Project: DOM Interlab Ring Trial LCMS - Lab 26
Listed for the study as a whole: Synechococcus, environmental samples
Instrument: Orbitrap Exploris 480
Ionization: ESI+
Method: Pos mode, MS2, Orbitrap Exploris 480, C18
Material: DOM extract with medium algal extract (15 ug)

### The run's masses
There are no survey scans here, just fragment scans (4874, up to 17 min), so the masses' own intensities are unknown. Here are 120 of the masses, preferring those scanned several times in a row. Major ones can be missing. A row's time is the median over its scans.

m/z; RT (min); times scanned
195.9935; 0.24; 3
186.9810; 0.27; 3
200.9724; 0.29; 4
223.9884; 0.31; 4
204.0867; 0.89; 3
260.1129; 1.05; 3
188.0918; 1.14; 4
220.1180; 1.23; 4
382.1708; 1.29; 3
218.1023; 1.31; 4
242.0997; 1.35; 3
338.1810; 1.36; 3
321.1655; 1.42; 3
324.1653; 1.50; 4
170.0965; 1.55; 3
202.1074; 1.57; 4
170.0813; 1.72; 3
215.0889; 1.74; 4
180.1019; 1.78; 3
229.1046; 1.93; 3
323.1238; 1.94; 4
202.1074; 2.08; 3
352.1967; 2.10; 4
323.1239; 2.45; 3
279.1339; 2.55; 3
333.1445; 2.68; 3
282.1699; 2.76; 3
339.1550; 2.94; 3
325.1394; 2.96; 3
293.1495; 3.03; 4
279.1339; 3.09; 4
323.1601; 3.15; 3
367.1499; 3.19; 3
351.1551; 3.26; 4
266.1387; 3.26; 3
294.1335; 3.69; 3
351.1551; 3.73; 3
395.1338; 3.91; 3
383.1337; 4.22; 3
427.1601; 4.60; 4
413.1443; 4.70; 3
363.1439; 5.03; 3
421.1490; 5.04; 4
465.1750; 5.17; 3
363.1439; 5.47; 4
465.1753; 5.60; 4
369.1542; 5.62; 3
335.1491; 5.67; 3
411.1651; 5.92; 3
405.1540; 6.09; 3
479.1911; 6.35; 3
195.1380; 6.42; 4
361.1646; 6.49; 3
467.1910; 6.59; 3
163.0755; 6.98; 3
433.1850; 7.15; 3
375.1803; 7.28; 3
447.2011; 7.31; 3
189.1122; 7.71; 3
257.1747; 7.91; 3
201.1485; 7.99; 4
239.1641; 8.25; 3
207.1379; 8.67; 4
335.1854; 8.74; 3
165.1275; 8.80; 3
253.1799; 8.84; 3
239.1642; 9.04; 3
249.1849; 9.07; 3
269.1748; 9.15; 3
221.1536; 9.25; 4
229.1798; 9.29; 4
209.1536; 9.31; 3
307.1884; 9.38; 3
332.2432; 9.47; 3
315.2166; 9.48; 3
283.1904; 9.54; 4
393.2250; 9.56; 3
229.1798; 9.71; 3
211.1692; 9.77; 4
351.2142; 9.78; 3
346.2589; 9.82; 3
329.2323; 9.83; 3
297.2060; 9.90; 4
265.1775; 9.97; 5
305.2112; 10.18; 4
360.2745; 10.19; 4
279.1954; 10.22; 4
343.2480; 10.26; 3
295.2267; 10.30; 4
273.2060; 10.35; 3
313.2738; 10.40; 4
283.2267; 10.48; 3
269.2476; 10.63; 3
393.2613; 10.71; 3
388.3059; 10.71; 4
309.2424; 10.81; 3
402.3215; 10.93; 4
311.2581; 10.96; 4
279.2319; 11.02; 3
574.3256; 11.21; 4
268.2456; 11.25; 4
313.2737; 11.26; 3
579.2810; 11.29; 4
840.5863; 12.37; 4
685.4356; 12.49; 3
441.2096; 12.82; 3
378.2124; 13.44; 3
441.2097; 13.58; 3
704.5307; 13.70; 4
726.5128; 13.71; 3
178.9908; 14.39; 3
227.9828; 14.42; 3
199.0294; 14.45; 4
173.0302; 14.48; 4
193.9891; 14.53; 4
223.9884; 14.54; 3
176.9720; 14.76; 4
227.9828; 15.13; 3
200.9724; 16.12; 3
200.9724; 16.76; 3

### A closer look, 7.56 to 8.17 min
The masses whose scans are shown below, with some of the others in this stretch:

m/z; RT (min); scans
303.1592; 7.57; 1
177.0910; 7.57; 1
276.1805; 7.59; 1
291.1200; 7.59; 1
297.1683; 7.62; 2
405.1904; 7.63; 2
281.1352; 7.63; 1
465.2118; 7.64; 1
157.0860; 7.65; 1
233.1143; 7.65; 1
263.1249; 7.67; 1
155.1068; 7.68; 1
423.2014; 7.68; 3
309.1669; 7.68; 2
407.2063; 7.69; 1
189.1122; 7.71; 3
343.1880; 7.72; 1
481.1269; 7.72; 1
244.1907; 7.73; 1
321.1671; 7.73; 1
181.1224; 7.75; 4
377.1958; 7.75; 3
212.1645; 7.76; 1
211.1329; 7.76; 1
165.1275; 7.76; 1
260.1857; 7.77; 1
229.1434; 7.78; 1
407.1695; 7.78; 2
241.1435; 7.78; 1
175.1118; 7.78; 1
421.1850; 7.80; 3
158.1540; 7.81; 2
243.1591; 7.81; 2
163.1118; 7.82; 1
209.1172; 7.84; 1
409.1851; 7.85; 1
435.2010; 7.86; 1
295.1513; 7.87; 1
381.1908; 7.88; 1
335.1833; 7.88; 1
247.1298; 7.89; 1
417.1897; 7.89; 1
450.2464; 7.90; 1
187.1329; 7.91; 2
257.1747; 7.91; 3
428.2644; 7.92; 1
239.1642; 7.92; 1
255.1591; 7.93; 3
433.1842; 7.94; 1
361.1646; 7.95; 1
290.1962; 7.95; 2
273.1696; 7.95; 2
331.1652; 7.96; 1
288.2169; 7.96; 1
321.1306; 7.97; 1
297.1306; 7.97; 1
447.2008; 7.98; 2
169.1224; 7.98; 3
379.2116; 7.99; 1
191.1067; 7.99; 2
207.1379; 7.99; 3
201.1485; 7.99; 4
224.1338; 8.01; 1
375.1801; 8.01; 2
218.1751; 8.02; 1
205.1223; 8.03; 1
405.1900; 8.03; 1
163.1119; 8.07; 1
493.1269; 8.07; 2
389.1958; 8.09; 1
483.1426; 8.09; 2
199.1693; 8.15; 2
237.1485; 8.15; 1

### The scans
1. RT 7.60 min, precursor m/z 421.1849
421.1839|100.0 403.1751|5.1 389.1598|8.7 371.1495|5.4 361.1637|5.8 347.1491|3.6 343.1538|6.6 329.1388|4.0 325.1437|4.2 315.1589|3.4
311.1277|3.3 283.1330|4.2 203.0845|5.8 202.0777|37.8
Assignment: C22H29O8+; most likely C22H28O8 as [M+H]+. No structure assigned. Estimated probability 0.85.
Annotated peaks:
421.1839 C22H29O8+ (precursor)
403.1751 C22H27O7+ (H2O lost)
389.1598 C21H25O7+ (CH4O lost)
371.1495 C21H23O6+
361.1637 C20H25O6+ (C2H4O2 lost)
347.1491 C19H23O6+ (C3H6O2 lost)
343.1538 C20H23O5+ (C2H6O3 lost)
329.1388 C19H21O5+ (C3H8O3 lost)
325.1437 C20H21O4+
315.1589 C19H23O4+
311.1277 C19H19O4+
283.1330 C18H19O3+

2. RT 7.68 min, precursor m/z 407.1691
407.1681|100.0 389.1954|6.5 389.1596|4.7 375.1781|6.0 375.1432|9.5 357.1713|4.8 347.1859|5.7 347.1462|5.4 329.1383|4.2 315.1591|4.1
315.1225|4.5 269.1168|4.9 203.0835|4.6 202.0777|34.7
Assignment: C21H27O8+; most likely C21H26O8 as [M+H]+. No structure assigned. Estimated probability 0.81.
Annotated peaks:
407.1681 C21H27O8+ (precursor)
389.1596 C21H25O7+ (H2O lost)
375.1432 C20H23O7+ (CH4O lost)
329.1383 C19H21O5+ (C2H6O3 lost)
315.1591 C19H23O4+ (C2H4O4 lost)
315.1225 C18H19O5+ (C3H8O3 lost)
269.1168 C17H17O3+

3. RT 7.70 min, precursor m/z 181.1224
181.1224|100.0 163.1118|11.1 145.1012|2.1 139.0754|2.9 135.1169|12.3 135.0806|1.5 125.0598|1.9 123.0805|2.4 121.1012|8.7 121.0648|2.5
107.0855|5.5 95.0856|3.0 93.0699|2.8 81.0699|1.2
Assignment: Level 2: Dihydroactinidiolide | C11H16O2 | [M+H]+ | O=C1C=C2C(C)(C)CCCC2(C)O1.
Annotated peaks:
181.1224 C11H17O2+ (precursor)
163.1118 C11H15O+ (H2O lost)
145.1012 C11H13+ (2 H2O lost)
139.0754 C8H11O2+ (C3H6 lost)
135.1169 C10H15+ (CH2O2 lost)
125.0598 C7H9O2+ (C4H8 lost)
123.0805 C8H11O+ (C3H6O lost)
121.1012 C9H13+ (C2H4O2 lost)
121.0648 C8H9O+ (C3H8O lost)
107.0855 C8H11+ (C3H6O2 lost)
95.0856 C7H11+ (C4H6O2 lost)
93.0699 C7H9+ (C4H8O2 lost)
81.0699 C6H9+

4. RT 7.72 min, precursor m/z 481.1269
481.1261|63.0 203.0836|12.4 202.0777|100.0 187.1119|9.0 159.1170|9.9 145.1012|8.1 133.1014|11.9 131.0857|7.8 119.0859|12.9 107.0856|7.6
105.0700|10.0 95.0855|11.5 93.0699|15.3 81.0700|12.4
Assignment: Low-mass fragments fit 159.1170 C12H15+, 145.1012 C11H13+, 133.1014 C10H13+, 131.0857 C10H11+, 119.0859 C9H11+, 107.0856 C8H11+, 105.0700 C8H9+, 95.0855 C7H11+, 93.0699 C7H9+, 81.0700 C6H9+. No formula scored well. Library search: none.

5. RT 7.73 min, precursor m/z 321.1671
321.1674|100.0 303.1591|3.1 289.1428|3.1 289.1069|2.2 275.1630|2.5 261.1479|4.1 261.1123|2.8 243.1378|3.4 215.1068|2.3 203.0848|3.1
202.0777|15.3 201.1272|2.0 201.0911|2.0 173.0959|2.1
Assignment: The ion is C16H26NaO5+. Another ion of the same compound would help confirm this.

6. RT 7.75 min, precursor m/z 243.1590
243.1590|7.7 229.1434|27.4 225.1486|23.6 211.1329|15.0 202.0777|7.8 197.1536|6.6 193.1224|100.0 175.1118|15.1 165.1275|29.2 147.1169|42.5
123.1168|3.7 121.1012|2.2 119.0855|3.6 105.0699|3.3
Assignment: The ion is C13H23O4+. Estimated probability 1.00.
Annotated peaks:
243.1590 C13H23O4+ (precursor)
229.1434 C12H21O4+ (CH2 lost)
225.1486 C13H21O3+ (H2O lost)
211.1329 C12H19O3+ (CH4O lost)
197.1536 C12H21O2+ (CH2O2 lost)
193.1224 C12H17O2+
175.1118 C12H15O+
165.1275 C11H17O+ (C2H6O3 lost)
147.1169 C11H15+

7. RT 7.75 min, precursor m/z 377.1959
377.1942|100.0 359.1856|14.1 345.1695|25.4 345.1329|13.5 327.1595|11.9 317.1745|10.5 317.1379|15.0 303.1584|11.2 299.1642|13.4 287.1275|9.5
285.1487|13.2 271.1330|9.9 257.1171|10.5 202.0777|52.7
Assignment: C21H29O6+; most likely C21H28O6 as [M+H]+. No structure assigned. Estimated probability 0.84.
Annotated peaks:
377.1942 C21H29O6+ (precursor)
359.1856 C21H27O5+ (H2O lost)
345.1695 C20H25O5+ (CH4O lost)
327.1595 C20H23O4+
317.1745 C19H25O4+ (C2H4O2 lost)
317.1379 C18H21O5+ (C3H8O lost)
303.1584 C18H23O4+ (C3H6O2 lost)
299.1642 C19H23O3+ (C2H6O3 lost)
287.1275 C17H19O4+ (C4H10O2 lost)
285.1487 C18H21O3+ (C3H8O3 lost)
271.1330 C17H19O3+
257.1171 C16H17O3+

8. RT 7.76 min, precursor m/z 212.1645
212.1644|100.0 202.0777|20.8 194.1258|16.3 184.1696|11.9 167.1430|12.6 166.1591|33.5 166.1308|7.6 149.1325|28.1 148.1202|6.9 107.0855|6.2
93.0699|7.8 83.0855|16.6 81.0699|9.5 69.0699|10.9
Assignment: Ion formula probably C12H22NO2+. This scan alone may not settle the call. Estimated probability 0.83.
Annotated peaks:
212.1644 C12H22NO2+ (precursor)
184.1696 C11H22NO+ (CO lost)
167.1430 C11H19O+ (CH3NO lost)
166.1591 C11H20N+ (CH2O2 lost)
149.1325 C11H17+ (CH5NO2 lost)
107.0855 C8H11+
93.0699 C7H9+
83.0855 C6H11+
81.0699 C6H9+
69.0699 C5H9+

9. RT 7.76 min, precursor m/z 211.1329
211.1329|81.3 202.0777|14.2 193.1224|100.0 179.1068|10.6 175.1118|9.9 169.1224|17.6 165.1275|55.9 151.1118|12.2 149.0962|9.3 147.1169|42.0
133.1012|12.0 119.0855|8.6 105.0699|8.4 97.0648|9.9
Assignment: The ion is C12H19O3+. Estimated probability 1.00.
Annotated peaks:
211.1329 C12H19O3+ (precursor)
193.1224 C12H17O2+ (H2O lost)
179.1068 C11H15O2+ (CH4O lost)
175.1118 C12H15O+ (2 H2O lost)
169.1224 C10H17O2+ (C2H2O lost)
165.1275 C11H17O+ (CH2O2 lost)
151.1118 C10H15O+ (C2H4O2 lost)
149.0962 C10H13O+ (C2H6O2 lost)
147.1169 C11H15+ (CH2O2 + H2O lost)
133.1012 C10H13+ (C2H6O3 lost)
119.0855 C9H11+ (C3H8O3 lost)
105.0699 C8H9+
97.0648 C6H9O+

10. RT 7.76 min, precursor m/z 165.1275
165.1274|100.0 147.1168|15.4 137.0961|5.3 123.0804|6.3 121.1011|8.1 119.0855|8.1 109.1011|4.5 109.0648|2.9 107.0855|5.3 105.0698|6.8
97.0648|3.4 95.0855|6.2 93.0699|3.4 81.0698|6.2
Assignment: The ion is C11H17O+. Estimated probability 1.00.
Annotated peaks:
165.1274 C11H17O+ (precursor)
147.1168 C11H15+ (H2O lost)
137.0961 C9H13O+ (C2H4 lost)
123.0804 C8H11O+ (C3H6 lost)
121.1011 C9H13+ (C2H4O lost)
119.0855 C9H11+ (C2H6O lost)
109.1011 C8H13+ (C3H4O lost)
109.0648 C7H9O+ (C4H8 lost)
107.0855 C8H11+ (C3H6O lost)
105.0698 C8H9+ (C3H8O lost)
97.0648 C6H9O+ (C5H8 lost)
95.0855 C7H11+ (C4H6O lost)
93.0699 C7H9+ (C4H8O lost)
81.0698 C6H9+ (C5H8O lost)

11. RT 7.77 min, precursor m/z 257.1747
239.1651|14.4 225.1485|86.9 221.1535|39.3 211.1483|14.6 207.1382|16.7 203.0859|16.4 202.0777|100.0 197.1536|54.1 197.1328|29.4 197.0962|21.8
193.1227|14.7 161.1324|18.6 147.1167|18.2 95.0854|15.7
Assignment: C14H25O4+; most likely C14H24O4 as [M+H]+. No structure assigned. Estimated probability 0.90.
Annotated peaks:
239.1651 C14H23O3+ (H2O lost)
225.1485 C13H21O3+ (CH4O lost)
221.1535 C14H21O2+ (2 H2O lost)
207.1382 C13H19O2+
197.1536 C12H21O2+ (C2H4O2 lost)
193.1227 C12H17O2+
161.1324 C12H17+
147.1167 C11H15+
95.0854 C7H11+

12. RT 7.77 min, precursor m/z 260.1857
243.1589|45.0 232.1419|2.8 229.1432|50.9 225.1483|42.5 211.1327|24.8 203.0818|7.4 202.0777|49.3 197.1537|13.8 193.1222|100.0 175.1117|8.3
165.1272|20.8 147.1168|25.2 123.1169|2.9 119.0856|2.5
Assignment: C13H26NO4+; most likely C13H22O4 as [M+NH4]+. No structure assigned. Estimated probability 0.99.
Annotated peaks:
243.1589 C13H23O4+ (NH3 lost)
229.1432 C12H21O4+ (CH5N lost)
225.1483 C13H21O3+ (H2O + NH3 lost)
211.1327 C12H19O3+
197.1537 C12H21O2+ (CH5NO2 lost)
193.1222 C12H17O2+
175.1117 C12H15O+
165.1272 C11H17O+
147.1168 C11H15+

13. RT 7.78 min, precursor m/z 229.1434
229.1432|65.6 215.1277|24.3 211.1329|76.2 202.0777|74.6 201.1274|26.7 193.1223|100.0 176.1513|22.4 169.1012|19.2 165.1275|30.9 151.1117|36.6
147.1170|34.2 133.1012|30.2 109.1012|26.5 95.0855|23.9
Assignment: C12H21O4+; most likely C12H20O4 as [M+H]+. No structure assigned. Estimated probability 0.94.
Annotated peaks:
229.1432 C12H21O4+ (precursor)
215.1277 C11H19O4+ (CH2 lost)
211.1329 C12H19O3+ (H2O lost)
193.1223 C12H17O2+ (2 H2O lost)
165.1275 C11H17O+ (CH2O2 + H2O lost)
151.1117 C10H15O+ (C2H6O3 lost)
147.1170 C11H15+
133.1012 C10H13+
109.1012 C8H13+
95.0855 C7H11+

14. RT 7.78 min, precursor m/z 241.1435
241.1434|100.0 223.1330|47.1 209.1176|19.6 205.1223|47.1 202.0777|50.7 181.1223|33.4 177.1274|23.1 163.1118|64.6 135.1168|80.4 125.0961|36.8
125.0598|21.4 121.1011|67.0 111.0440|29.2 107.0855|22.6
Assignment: The ion is C13H21O4+. Estimated probability 1.00.
Annotated peaks:
241.1434 C13H21O4+ (precursor)
223.1330 C13H19O3+ (H2O lost)
209.1176 C12H17O3+ (CH4O lost)
205.1223 C13H17O2+ (2 H2O lost)
181.1223 C11H17O2+ (C2H4O2 lost)
177.1274 C12H17O+ (CH2O2 + H2O lost)
163.1118 C11H15O+ (C2H6O3 lost)
135.1168 C10H15+
125.0961 C8H13O+
125.0598 C7H9O2+
121.1011 C9H13+
111.0440 C6H7O2+
107.0855 C8H11+

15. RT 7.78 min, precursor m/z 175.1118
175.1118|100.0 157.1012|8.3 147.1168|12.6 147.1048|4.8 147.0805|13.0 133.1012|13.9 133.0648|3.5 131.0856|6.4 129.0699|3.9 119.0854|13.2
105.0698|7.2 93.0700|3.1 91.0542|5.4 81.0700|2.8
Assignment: The ion is C12H15O+. Estimated probability 1.00.
Annotated peaks:
175.1118 C12H15O+ (precursor)
157.1012 C12H13+ (H2O lost)
147.1168 C11H15+ (CO lost)
147.0805 C10H11O+ (C2H4 lost)
133.1012 C10H13+ (C2H2O lost)
133.0648 C9H9O+ (C3H6 lost)
131.0856 C10H11+ (C2H4O lost)
129.0699 C10H9+ (C2H6O lost)
119.0854 C9H11+ (C3H4O lost)
105.0698 C8H9+ (C4H6O lost)
93.0700 C7H9+ (C5H6O lost)
91.0542 C7H7+ (C5H8O lost)
81.0700 C6H9+ (C6H6O lost)

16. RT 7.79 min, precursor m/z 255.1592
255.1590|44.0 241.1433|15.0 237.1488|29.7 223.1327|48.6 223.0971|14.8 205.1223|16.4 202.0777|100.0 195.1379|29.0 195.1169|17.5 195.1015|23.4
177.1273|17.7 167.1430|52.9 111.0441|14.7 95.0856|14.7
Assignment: C14H23O4+; most likely C14H22O4 as [M+H]+. No structure assigned. Estimated probability 0.89.
Annotated peaks:
255.1590 C14H23O4+ (precursor)
241.1433 C13H21O4+ (CH2 lost)
237.1488 C14H21O3+ (H2O lost)
223.1327 C13H19O3+ (CH4O lost)
205.1223 C13H17O2+
195.1379 C12H19O2+ (C2H4O2 lost)
195.1015 C11H15O3+ (C3H8O lost)
177.1273 C12H17O+ (C2H6O3 lost)
167.1430 C11H19O+ (C3H4O3 lost)
111.0441 C6H7O2+
95.0856 C7H11+

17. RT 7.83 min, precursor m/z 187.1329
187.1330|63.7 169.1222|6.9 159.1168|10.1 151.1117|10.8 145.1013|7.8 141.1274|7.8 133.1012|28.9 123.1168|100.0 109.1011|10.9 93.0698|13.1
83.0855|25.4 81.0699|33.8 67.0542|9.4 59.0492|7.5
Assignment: The ion is C10H19O3+. Estimated probability 1.00.
Annotated peaks:
187.1330 C10H19O3+ (precursor)
169.1222 C10H17O2+ (H2O lost)
151.1117 C10H15O+ (2 H2O lost)
141.1274 C9H17O+ (CH2O2 lost)
133.1012 C10H13+ (3 H2O lost)
123.1168 C9H15+ (CH2O2 + H2O lost)
109.1011 C8H13+ (C2H6O3 lost)
93.0698 C7H9+
83.0855 C6H11+
81.0699 C6H9+
67.0542 C5H7+
59.0492 C3H7O+

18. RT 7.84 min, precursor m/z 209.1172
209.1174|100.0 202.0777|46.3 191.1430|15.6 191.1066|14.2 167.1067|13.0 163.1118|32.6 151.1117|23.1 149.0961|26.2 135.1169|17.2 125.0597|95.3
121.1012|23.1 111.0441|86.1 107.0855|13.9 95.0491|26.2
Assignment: The ion is C12H17O3+. Estimated probability 1.00.
Annotated peaks:
209.1174 C12H17O3+ (precursor)
191.1066 C12H15O2+ (H2O lost)
167.1067 C10H15O2+ (C2H2O lost)
163.1118 C11H15O+ (CH2O2 lost)
151.1117 C10H15O+ (C2H2O2 lost)
149.0961 C10H13O+ (C2H4O2 lost)
135.1169 C10H15+ (C2H2O3 lost)
125.0597 C7H9O2+ (C5H8O lost)
121.1012 C9H13+ (C3H4O3 lost)
111.0441 C6H7O2+ (C6H10O lost)
107.0855 C8H11+
95.0491 C6H7O+

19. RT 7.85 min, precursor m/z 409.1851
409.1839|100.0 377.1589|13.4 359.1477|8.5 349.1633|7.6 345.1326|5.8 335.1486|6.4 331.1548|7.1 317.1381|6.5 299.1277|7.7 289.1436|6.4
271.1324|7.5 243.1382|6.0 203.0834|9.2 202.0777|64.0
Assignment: C21H29O8+; most likely C21H28O8 as [M+H]+. No structure assigned. Estimated probability 0.82.
Annotated peaks:
409.1839 C21H29O8+ (precursor)
377.1589 C20H25O7+ (CH4O lost)
345.1326 C19H21O6+
335.1486 C18H23O6+ (C3H6O2 lost)
331.1548 C19H23O5+ (C2H6O3 lost)
317.1381 C18H21O5+ (C3H8O3 lost)
299.1277 C18H19O4+
289.1436 C17H21O4+
271.1324 C17H19O3+
243.1382 C16H19O2+

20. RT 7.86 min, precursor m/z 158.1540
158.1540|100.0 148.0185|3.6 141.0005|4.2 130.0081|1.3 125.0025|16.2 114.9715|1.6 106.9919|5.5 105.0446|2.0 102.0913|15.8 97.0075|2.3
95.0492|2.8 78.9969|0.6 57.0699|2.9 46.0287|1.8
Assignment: C9H20NO+; most likely C9H19NO as [M+H]+. No structure assigned.

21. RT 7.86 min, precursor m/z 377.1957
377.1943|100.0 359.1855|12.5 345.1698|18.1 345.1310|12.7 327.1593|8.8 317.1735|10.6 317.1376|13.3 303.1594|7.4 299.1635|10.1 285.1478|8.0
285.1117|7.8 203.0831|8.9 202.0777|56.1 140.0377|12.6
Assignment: C21H29O6+; most likely C21H28O6 as [M+H]+. No structure assigned. Estimated probability 0.83.
Annotated peaks:
377.1943 C21H29O6+ (precursor)
359.1855 C21H27O5+ (H2O lost)
345.1698 C20H25O5+ (CH4O lost)
327.1593 C20H23O4+
317.1376 C18H21O5+ (C3H8O lost)
303.1594 C18H23O4+ (C3H6O2 lost)
299.1635 C19H23O3+ (C2H6O3 lost)
285.1478 C18H21O3+ (C3H8O3 lost)

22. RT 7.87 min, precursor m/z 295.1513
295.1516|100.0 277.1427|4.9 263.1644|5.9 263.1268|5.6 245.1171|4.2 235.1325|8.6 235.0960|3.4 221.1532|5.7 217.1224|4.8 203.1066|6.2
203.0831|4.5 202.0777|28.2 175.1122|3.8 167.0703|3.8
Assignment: Ion formula probably C14H24NaO5+. Another ion of the same compound would help confirm this.

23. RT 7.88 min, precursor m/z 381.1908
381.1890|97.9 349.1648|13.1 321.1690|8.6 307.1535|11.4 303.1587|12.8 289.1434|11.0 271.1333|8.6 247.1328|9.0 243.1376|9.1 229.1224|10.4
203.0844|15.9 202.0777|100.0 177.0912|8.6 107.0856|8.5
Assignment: C20H29O7+; most likely C20H28O7 as [M+H]+. No structure assigned. Estimated probability 0.79.
Annotated peaks:
381.1890 C20H29O7+ (precursor)
349.1648 C19H25O6+ (CH4O lost)
321.1690 C18H25O5+ (C2H4O2 lost)
307.1535 C17H23O5+ (C3H6O2 lost)
303.1587 C18H23O4+ (C2H6O3 lost)
289.1434 C17H21O4+ (C3H8O3 lost)
271.1333 C17H19O3+
247.1328 C15H19O3+
243.1376 C16H19O2+
229.1224 C15H17O2+
177.0912 C11H13O2+
107.0856 C8H11+

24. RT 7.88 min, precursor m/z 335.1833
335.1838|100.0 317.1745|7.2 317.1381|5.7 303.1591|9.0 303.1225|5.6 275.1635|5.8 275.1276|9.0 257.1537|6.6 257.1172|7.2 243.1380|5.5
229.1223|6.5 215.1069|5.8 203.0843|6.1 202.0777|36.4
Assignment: Ion formula probably C17H28NaO5+. The call may need more than this one scan.

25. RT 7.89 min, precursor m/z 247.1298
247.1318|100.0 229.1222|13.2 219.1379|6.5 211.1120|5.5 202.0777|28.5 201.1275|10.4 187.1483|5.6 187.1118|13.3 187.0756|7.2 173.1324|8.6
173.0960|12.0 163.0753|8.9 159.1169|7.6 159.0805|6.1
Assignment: Ion formula probably C13H20NaO3+. Another ion of the same compound would help confirm this.

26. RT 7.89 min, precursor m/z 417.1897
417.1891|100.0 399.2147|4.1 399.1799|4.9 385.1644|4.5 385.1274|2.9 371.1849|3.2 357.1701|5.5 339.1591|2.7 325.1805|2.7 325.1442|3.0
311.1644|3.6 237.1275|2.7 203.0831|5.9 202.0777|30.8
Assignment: C23H29O7+; most likely C23H28O7 as [M+H]+. No structure assigned. Estimated probability 0.76.
Annotated peaks:
417.1891 C23H29O7+ (precursor)
399.1799 C23H27O6+ (H2O lost)
385.1644 C22H25O6+ (CH4O lost)
371.1849 C22H27O5+ (CH2O2 lost)
357.1701 C21H25O5+ (C2H4O2 lost)
339.1591 C21H23O4+ (C2H6O3 lost)
325.1805 C21H25O3+ (C2H4O4 lost)
325.1442 C20H21O4+ (C3H8O3 lost)
311.1644 C20H23O3+
237.1275 C17H17O+

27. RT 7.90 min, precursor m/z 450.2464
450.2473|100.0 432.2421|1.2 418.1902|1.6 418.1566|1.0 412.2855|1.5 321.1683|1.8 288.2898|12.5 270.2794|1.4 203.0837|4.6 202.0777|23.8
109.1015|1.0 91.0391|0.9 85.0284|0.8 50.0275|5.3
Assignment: C22H37NNaO7+; most likely C22H37NO7 as [M+Na]+. No structure assigned. Another ion of the same compound would help confirm this. Estimated probability 0.83.
Annotated peaks:
450.2473 C22H37NNaO7+ (precursor)
109.1015 C8H13+

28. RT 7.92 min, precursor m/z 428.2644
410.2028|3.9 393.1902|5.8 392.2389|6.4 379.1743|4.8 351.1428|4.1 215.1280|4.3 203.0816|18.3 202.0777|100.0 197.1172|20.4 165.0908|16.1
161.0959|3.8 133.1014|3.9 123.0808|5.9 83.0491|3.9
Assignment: Appears at about the same time as scan 27, and together they fit one molecule, C22H37NO7, as [M+Na]+ there and [M+H]+ here. That would make the ion C22H38NO7+.
Annotated peaks:
215.1280 C11H19O4+
197.1172 C11H17O3+
165.0908 C10H13O2+
123.0808 C8H11O+

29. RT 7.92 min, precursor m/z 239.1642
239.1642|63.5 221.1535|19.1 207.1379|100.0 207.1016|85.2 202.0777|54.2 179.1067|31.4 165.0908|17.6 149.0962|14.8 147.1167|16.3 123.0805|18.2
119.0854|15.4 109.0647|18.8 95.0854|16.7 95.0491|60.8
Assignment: Elutes with scan 11, and together they fit one molecule, C14H24O4, as [M+H]+ there and [M+H-H2O]+ here. The ion is then C14H23O3+.
Annotated peaks:
239.1642 C14H23O3+ (precursor)
221.1535 C14H21O2+ (H2O lost)
207.1379 C13H19O2+ (CH4O lost)
179.1067 C11H15O2+ (C3H8O lost)
165.0908 C10H13O2+ (C4H10O lost)
149.0962 C10H13O+ (C4H10O2 lost)
147.1167 C11H15+ (C3H8O3 lost)
123.0805 C8H11O+
119.0854 C9H11+
109.0647 C7H9O+
95.0854 C7H11+
95.0491 C6H7O+

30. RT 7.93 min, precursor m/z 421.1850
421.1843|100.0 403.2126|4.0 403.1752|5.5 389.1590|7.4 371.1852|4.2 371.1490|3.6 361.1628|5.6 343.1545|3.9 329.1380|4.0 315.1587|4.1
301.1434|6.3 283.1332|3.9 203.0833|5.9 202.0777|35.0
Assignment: C22H29O8+; most likely C22H28O8 as [M+H]+. No structure assigned. Estimated probability 0.84.
Annotated peaks:
421.1843 C22H29O8+ (precursor)
403.1752 C22H27O7+ (H2O lost)
389.1590 C21H25O7+ (CH4O lost)
371.1490 C21H23O6+
343.1545 C20H23O5+ (C2H6O3 lost)
329.1380 C19H21O5+ (C3H8O3 lost)
315.1587 C19H23O4+
301.1434 C18H21O4+
283.1332 C18H19O3+

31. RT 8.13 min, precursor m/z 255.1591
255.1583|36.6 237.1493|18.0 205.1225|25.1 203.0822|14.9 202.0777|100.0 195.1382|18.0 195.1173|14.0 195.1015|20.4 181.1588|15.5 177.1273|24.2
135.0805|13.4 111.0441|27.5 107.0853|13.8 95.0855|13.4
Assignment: C14H23O4+; most likely C14H22O4 as [M+H]+. No structure assigned. Estimated probability 0.89.
Annotated peaks:
255.1583 C14H23O4+ (precursor)
237.1493 C14H21O3+ (H2O lost)
205.1225 C13H17O2+
195.1382 C12H19O2+ (C2H4O2 lost)
195.1015 C11H15O3+ (C3H8O lost)
181.1588 C12H21O+ (C2H2O3 lost)
177.1273 C12H17O+ (C2H6O3 lost)
135.0805 C9H11O+
111.0441 C6H7O2+
107.0853 C8H11+
95.0855 C7H11+

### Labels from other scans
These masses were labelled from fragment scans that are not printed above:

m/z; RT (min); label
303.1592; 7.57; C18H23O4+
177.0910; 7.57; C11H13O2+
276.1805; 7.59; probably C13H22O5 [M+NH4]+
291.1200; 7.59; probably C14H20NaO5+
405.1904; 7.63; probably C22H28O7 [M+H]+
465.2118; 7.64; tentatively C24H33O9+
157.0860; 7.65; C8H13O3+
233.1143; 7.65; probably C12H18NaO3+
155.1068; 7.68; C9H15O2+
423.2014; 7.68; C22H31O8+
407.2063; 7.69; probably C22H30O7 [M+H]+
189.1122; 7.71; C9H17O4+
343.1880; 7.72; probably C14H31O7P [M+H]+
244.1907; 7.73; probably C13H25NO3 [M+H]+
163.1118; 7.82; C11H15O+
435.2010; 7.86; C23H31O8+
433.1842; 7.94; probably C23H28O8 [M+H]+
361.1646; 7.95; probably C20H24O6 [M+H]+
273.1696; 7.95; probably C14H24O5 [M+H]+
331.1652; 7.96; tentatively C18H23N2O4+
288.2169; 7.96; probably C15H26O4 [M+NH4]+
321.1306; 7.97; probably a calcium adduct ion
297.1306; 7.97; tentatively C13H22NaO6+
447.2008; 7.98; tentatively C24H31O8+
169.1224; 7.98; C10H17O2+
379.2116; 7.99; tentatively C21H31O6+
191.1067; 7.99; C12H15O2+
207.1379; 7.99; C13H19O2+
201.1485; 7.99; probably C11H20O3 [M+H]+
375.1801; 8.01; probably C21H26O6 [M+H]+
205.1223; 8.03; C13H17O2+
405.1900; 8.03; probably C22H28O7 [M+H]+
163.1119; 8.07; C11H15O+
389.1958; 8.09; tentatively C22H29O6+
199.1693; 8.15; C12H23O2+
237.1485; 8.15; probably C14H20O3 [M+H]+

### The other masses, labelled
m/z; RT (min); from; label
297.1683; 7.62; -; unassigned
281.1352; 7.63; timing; probably [M+Na]+ of the molecule that gives 276.1805 (C13H22O5)
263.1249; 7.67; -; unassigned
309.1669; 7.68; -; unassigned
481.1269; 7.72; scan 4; unassigned
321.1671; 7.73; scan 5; probably C16H26NaO5+
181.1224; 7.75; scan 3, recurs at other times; putatively Dihydroactinidiolide, C11H16O2 [M+H]+ (perhaps background, or a peak's tail)
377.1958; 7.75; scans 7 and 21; probably C21H28O6 [M+H]+
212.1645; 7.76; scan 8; tentatively C12H22NO2+
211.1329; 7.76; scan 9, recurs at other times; C12H19O3+ (perhaps background, or a peak's tail)
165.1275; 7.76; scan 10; C11H17O+
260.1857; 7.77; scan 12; probably C13H22O4 [M+NH4]+
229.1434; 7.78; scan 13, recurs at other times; probably C12H20O4 [M+H]+ (perhaps background, or a peak's tail)
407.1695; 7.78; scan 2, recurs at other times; probably C21H26O8 [M+H]+ (perhaps background, or a peak's tail)
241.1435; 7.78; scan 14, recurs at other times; C13H21O4+ (perhaps background, or a peak's tail)
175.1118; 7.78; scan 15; C12H15O+
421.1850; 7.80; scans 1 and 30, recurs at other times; probably C22H28O8 [M+H]+ (perhaps background, or a peak's tail)
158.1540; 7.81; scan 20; probably C9H19NO [M+H]+
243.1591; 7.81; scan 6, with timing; probably [M+H]+ of the molecule that gives 260.1857 (C13H22O4)
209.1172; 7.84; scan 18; C12H17O3+
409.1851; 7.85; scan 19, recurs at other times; probably C21H28O8 [M+H]+ (perhaps background, or a peak's tail)
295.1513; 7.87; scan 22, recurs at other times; tentatively C14H24NaO5+ (perhaps background, or a peak's tail)
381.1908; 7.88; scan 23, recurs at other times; probably C20H28O7 [M+H]+ (perhaps background, or a peak's tail)
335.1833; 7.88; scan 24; tentatively C17H28NaO5+
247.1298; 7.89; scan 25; tentatively C13H20NaO3+
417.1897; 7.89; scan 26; probably C23H28O7 [M+H]+
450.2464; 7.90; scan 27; probably C22H37NO7 [M+Na]+
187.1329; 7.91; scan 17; C10H19O3+
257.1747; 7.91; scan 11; probably C14H24O4 [M+H]+
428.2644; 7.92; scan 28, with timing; probably [M+H]+ of the molecule that gives 450.2464 (C22H37NO7)
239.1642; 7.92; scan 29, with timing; probably [M+H-H2O]+ of the molecule that gives 257.1747 (C14H24O4)
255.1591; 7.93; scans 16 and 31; probably C14H22O4 [M+H]+
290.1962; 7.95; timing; probably [M+NH4]+ of the molecule that gives 273.1696 (C14H24O5)
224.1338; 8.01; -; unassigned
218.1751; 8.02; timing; probably [M+NH4]+ of the molecule that gives 201.1485 (C11H20O3)
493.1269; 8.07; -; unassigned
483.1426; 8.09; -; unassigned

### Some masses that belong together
- At 7.59 min, 2 masses probably come from one molecule, C13H22O5: 276.1805 [M+NH4]+ and 281.1352 [M+Na]+.
- At 7.77 min, 2 masses probably come from one molecule, C13H22O4: 260.1857 [M+NH4]+ and 243.1591 [M+H]+.
- At 7.90 min, 2 masses probably come from one molecule, C22H37NO7: 450.2464 [M+Na]+ and 428.2644 [M+H]+.
- At 7.91 min, 2 masses probably come from one molecule, C14H24O4: 257.1747 [M+H]+ and 239.1642 [M+H-H2O]+.
- At 7.95 min, 2 masses probably come from one molecule, C14H24O5: 273.1696 [M+H]+ and 290.1962 [M+NH4]+.
- At 7.99 min, 2 masses probably come from one molecule, C11H20O3: 201.1485 [M+H]+ and 218.1751 [M+NH4]+.